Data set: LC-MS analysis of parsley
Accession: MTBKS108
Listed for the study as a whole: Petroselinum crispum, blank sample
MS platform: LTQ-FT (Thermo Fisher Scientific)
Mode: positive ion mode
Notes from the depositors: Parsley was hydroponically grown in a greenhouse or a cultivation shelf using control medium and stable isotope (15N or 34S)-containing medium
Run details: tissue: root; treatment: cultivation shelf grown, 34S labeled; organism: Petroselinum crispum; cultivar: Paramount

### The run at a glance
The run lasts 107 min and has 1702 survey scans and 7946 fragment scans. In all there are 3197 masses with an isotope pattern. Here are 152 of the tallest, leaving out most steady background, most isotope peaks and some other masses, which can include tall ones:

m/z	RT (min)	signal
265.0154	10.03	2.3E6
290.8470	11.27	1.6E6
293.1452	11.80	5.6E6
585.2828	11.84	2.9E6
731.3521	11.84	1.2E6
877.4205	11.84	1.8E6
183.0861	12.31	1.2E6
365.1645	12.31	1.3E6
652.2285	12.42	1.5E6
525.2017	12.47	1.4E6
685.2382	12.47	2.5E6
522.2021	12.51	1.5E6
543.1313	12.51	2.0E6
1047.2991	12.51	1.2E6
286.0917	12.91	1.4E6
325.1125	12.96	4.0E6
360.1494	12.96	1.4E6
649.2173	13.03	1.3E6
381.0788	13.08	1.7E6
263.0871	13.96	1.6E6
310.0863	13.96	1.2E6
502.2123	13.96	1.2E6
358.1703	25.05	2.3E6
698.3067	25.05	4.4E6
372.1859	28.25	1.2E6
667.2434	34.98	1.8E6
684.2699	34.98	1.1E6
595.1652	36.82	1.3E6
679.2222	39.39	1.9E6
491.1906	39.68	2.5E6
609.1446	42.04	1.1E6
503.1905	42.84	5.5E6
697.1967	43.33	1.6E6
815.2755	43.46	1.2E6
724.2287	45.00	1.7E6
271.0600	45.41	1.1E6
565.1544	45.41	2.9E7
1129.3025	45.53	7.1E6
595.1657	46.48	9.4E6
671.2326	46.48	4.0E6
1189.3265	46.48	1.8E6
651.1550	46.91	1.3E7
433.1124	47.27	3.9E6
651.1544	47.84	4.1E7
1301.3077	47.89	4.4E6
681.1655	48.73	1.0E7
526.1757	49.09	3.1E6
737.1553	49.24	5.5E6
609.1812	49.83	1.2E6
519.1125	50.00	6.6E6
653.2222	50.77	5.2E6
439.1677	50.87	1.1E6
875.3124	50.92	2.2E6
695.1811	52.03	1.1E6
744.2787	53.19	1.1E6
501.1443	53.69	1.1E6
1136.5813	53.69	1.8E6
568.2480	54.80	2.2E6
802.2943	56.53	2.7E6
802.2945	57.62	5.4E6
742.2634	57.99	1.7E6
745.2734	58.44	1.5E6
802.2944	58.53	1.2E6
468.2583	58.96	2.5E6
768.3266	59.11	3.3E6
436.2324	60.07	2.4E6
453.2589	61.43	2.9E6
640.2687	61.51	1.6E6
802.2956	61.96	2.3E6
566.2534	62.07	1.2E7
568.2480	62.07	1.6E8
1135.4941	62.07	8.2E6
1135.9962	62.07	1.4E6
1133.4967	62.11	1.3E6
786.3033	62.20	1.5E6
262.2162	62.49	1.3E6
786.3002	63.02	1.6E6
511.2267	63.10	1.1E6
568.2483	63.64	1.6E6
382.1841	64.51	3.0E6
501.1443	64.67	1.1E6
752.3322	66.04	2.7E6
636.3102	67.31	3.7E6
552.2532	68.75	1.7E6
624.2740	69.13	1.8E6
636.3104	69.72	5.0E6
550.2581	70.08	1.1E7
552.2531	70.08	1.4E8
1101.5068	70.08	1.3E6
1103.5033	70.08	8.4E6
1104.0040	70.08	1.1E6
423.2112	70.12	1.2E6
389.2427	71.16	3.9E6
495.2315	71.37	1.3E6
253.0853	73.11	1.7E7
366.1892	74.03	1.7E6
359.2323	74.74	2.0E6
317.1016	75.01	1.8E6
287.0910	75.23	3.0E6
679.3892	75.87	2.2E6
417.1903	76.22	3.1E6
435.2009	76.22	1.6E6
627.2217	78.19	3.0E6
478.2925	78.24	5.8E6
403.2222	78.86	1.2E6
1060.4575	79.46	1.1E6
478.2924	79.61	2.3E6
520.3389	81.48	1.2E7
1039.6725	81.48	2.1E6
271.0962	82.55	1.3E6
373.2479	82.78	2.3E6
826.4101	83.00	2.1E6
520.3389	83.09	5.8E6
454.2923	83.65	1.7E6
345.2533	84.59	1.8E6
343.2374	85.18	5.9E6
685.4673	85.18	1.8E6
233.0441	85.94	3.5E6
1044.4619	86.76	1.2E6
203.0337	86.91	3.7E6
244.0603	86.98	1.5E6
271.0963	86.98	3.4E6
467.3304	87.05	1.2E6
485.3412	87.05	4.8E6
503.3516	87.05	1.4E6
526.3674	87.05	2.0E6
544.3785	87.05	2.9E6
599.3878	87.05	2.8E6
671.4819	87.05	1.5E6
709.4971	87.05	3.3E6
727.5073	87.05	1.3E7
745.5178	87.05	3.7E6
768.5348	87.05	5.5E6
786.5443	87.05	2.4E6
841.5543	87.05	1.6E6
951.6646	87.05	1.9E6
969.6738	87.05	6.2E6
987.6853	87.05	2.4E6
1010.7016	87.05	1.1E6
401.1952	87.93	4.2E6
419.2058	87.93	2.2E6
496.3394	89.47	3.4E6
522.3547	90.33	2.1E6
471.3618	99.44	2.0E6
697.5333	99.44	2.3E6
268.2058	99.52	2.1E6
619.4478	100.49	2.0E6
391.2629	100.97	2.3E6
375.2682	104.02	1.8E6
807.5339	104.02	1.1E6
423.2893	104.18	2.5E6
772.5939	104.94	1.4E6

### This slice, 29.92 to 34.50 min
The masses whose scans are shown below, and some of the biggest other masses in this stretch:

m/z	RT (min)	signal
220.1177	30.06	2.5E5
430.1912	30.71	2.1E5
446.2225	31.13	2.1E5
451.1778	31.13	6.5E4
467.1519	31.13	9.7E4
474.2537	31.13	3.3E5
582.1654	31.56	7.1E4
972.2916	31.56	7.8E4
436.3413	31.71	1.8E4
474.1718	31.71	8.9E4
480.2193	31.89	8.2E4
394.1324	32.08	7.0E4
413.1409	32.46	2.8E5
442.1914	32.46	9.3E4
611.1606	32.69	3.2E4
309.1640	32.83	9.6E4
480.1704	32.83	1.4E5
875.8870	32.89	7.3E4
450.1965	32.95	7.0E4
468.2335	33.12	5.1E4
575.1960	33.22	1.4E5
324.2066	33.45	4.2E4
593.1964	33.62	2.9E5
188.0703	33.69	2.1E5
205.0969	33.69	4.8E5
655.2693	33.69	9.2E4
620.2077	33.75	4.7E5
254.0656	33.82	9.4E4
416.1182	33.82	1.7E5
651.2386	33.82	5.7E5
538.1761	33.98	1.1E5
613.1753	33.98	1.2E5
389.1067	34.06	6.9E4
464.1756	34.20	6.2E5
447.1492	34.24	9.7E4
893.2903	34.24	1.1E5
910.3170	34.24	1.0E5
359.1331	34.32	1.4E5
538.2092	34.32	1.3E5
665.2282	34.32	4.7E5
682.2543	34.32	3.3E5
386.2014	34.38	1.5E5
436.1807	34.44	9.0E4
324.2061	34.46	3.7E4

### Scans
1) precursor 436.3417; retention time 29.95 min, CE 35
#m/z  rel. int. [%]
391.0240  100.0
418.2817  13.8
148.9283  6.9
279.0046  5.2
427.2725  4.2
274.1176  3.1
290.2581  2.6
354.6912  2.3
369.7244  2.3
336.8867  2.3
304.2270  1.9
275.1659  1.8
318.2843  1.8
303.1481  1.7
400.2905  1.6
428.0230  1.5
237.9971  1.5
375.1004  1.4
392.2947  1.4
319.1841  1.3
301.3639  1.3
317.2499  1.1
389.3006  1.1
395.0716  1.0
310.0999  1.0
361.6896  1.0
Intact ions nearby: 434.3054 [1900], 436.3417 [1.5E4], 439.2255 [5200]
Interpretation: Tentative composition C26H46NO4+. Much of the strong signal is not assigned to this ion.

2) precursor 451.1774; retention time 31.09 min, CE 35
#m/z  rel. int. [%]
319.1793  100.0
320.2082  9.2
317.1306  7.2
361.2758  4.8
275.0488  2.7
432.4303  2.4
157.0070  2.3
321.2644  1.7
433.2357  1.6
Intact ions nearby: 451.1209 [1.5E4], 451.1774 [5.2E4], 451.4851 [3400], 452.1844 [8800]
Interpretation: Ranked ion formulas (unconfirmed): C22H28N4NaO3S+, score 0.19.

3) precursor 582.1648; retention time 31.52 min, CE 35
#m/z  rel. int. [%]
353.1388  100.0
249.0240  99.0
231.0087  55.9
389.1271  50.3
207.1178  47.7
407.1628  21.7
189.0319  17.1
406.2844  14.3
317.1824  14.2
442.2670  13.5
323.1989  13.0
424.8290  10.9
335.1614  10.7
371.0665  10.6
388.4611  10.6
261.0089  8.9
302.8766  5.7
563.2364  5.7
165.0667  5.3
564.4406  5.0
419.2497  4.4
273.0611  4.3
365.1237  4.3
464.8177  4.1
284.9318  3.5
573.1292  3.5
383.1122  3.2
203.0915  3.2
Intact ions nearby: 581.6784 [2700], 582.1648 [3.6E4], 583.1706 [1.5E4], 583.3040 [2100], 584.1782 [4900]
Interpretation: Ranked ion formulas (unconfirmed): C26H34NO10P2+, score 0.41.

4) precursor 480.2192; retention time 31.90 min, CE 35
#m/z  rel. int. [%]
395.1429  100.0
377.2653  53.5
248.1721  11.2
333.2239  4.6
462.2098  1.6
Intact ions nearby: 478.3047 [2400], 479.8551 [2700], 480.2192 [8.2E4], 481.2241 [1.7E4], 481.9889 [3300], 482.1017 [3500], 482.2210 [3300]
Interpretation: Ranked ion formulas (unconfirmed): C20H38N3O6S2+, score 0.50. If right, neutral C20H37N3O6S2, [M+H]+.

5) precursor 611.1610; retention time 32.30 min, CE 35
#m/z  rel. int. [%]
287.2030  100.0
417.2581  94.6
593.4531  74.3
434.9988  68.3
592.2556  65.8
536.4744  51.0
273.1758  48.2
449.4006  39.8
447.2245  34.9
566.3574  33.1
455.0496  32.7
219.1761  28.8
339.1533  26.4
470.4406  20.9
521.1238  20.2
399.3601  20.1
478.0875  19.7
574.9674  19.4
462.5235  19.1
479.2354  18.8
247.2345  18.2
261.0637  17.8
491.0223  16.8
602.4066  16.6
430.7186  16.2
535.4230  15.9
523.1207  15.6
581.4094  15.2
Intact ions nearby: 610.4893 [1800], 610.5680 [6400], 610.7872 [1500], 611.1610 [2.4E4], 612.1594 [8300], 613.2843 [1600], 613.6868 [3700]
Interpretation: Tentative composition C27H31O16+. A better scan would help confirm this. Much of the strong signal is not assigned to this ion.

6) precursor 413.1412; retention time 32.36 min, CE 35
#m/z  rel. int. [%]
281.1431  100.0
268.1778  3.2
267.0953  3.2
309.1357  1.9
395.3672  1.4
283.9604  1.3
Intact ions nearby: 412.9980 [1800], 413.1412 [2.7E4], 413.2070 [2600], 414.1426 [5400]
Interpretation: Tentative composition C15H21N6O8+. A better scan would help confirm this.

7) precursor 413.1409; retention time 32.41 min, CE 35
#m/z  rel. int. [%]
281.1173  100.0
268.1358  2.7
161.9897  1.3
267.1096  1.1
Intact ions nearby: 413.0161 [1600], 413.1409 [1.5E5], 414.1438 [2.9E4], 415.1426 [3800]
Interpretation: Tentative composition C15H21N6O8+. A better scan would help confirm this.

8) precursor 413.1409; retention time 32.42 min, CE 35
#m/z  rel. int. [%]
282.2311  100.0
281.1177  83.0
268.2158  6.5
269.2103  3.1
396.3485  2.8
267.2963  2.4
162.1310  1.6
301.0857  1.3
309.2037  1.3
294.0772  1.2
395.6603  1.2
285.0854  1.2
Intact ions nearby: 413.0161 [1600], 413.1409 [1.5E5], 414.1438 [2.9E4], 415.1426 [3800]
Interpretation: Tentative composition C15H21N6O8+. A better scan would help confirm this. Much of the strong signal is not assigned to this ion.

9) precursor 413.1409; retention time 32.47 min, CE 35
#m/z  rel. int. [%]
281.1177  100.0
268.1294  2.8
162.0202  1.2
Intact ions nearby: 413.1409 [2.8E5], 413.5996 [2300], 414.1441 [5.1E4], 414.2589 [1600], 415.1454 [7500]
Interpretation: Tentative composition C15H21N6O8+. A better scan would help confirm this.

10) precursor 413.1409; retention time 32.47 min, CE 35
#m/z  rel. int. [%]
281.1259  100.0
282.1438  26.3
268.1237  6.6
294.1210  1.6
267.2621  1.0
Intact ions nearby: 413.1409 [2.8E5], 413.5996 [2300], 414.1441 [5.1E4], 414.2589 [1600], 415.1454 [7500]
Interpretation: Tentatively N6-Threonylcarbamoyladenosine, CC(O)C(NC(=O)Nc1ncnc2c1ncn2C1OC(CO)C(O)C1O)C(=O)O (C15H20N6O8, [M+H]+). A better scan would help confirm this.
Chance of each structure for C15H20N6O8 [M+H]+:
- N6-Threonylcarbamoyladenosine, CC(O)C(NC(=O)Nc1ncnc2c1ncn2C1OC(CO)C(O)C1O)C(=O)O, p=61%
- not listed, p=39%

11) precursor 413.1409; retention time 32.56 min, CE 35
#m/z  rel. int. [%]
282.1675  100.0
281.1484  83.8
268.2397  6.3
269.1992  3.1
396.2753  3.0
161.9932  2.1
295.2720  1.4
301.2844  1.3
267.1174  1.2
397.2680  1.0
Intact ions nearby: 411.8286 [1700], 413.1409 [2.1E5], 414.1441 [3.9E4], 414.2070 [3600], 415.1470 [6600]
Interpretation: Tentative composition C15H21N6O8+. A better scan would help confirm this. Much of the strong signal is not assigned to this ion.

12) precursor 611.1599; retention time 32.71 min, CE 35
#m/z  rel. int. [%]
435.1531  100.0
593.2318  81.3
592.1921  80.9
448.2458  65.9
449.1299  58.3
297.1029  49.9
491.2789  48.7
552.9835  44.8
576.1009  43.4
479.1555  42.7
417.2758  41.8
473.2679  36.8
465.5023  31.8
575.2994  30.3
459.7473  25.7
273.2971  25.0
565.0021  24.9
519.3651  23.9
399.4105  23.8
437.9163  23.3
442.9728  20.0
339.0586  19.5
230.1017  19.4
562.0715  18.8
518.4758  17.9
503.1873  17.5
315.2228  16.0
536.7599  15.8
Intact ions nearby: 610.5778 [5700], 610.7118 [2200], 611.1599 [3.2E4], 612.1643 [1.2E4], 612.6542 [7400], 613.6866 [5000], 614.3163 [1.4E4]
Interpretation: Tentative composition C27H31O16+. Much of the strong signal is not assigned to this ion.

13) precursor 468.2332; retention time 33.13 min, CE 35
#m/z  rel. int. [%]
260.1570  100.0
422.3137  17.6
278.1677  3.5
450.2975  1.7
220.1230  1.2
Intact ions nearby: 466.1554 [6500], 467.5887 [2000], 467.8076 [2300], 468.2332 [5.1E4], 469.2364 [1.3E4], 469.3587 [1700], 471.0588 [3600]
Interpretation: Ranked ion formulas (unconfirmed): C22H34N3O8+, score 0.09.

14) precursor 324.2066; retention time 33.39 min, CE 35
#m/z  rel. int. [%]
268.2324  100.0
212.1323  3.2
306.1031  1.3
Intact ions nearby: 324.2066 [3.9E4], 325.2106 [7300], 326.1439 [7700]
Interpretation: Tentative composition C20H26N3O+. A better scan would help confirm this. Much of the strong signal is not assigned to this ion.

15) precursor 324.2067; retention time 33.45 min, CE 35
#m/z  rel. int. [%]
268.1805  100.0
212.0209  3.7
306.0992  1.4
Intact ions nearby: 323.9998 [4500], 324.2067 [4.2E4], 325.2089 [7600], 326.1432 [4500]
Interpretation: Tentative composition C20H26N3O+.
Assigned peaks:
- 268.1805 = C17H22N3+ (C3H4O lost)

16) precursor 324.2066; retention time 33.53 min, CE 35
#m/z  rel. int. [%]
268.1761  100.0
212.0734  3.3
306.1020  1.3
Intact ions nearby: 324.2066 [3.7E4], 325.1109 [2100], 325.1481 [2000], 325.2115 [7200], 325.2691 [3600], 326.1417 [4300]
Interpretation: Tentative composition C20H26N3O+. A better scan would help confirm this. Much of the strong signal is not assigned to this ion.

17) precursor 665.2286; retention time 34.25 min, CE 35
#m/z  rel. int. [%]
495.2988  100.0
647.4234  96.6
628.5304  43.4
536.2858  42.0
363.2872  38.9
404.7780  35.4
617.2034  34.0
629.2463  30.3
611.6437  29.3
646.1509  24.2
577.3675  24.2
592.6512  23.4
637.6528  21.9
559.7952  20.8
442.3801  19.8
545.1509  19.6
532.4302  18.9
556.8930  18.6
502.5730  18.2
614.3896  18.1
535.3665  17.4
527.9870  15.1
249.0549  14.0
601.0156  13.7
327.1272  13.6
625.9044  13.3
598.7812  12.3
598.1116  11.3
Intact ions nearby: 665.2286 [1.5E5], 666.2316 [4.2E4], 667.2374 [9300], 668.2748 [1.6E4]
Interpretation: Tentative composition C28H41O18+. Much of the strong signal is not assigned to this ion.

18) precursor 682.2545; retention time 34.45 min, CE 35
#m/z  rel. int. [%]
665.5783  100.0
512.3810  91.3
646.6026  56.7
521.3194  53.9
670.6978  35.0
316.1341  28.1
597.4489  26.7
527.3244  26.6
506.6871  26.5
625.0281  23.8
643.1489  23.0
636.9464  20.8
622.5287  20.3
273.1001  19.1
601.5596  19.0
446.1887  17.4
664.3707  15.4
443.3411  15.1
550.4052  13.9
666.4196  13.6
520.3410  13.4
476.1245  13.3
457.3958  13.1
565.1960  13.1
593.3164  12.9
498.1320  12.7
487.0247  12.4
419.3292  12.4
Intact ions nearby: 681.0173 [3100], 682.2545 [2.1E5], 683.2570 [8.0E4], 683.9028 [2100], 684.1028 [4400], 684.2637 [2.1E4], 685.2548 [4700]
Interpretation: Tentative composition C28H44NO18+. Much of the strong signal is not assigned to this ion.

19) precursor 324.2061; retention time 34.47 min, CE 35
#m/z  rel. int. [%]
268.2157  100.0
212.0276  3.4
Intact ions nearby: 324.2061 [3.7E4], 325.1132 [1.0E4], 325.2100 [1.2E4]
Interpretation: Tentative composition C20H26N3O+. A better scan would help confirm this. Much of the strong signal is not assigned to this ion.

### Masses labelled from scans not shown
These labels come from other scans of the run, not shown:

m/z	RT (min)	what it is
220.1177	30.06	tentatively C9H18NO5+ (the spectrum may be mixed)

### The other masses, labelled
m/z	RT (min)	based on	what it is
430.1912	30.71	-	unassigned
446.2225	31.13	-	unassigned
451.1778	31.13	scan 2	unassigned
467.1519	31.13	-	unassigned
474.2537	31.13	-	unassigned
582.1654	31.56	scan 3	unassigned
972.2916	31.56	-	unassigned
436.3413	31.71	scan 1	tentatively C26H46NO4+ (the spectrum may be mixed)
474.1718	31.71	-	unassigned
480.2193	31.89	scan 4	unassigned
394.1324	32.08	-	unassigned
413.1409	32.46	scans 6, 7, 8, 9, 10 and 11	tentatively N6-Threonylcarbamoyladenosine, C15H20N6O8 [M+H]+
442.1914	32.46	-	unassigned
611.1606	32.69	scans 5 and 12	tentatively C27H31O16+ (the spectrum may be mixed)
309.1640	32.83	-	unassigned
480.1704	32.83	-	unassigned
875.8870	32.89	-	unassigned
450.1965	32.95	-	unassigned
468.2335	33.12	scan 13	unassigned
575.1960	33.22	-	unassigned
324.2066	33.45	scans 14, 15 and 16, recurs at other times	tentatively C20H26N3O+ (the spectrum may be mixed) (perhaps background, or a peak's tail)
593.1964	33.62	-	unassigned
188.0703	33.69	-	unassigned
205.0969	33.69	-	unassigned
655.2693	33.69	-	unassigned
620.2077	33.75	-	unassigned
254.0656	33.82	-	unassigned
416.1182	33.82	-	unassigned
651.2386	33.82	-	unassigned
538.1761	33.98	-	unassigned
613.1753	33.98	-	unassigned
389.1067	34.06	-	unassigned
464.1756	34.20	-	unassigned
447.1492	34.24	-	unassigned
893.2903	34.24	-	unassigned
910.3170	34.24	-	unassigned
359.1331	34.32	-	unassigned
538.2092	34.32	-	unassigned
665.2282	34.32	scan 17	tentatively C28H41O18+ (the spectrum may be mixed)
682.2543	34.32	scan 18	tentatively C28H44NO18+ (the spectrum may be mixed)
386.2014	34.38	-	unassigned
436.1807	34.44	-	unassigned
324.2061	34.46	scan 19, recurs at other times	tentatively C20H26N3O+ (the spectrum may be mixed) (perhaps background, or a peak's tail)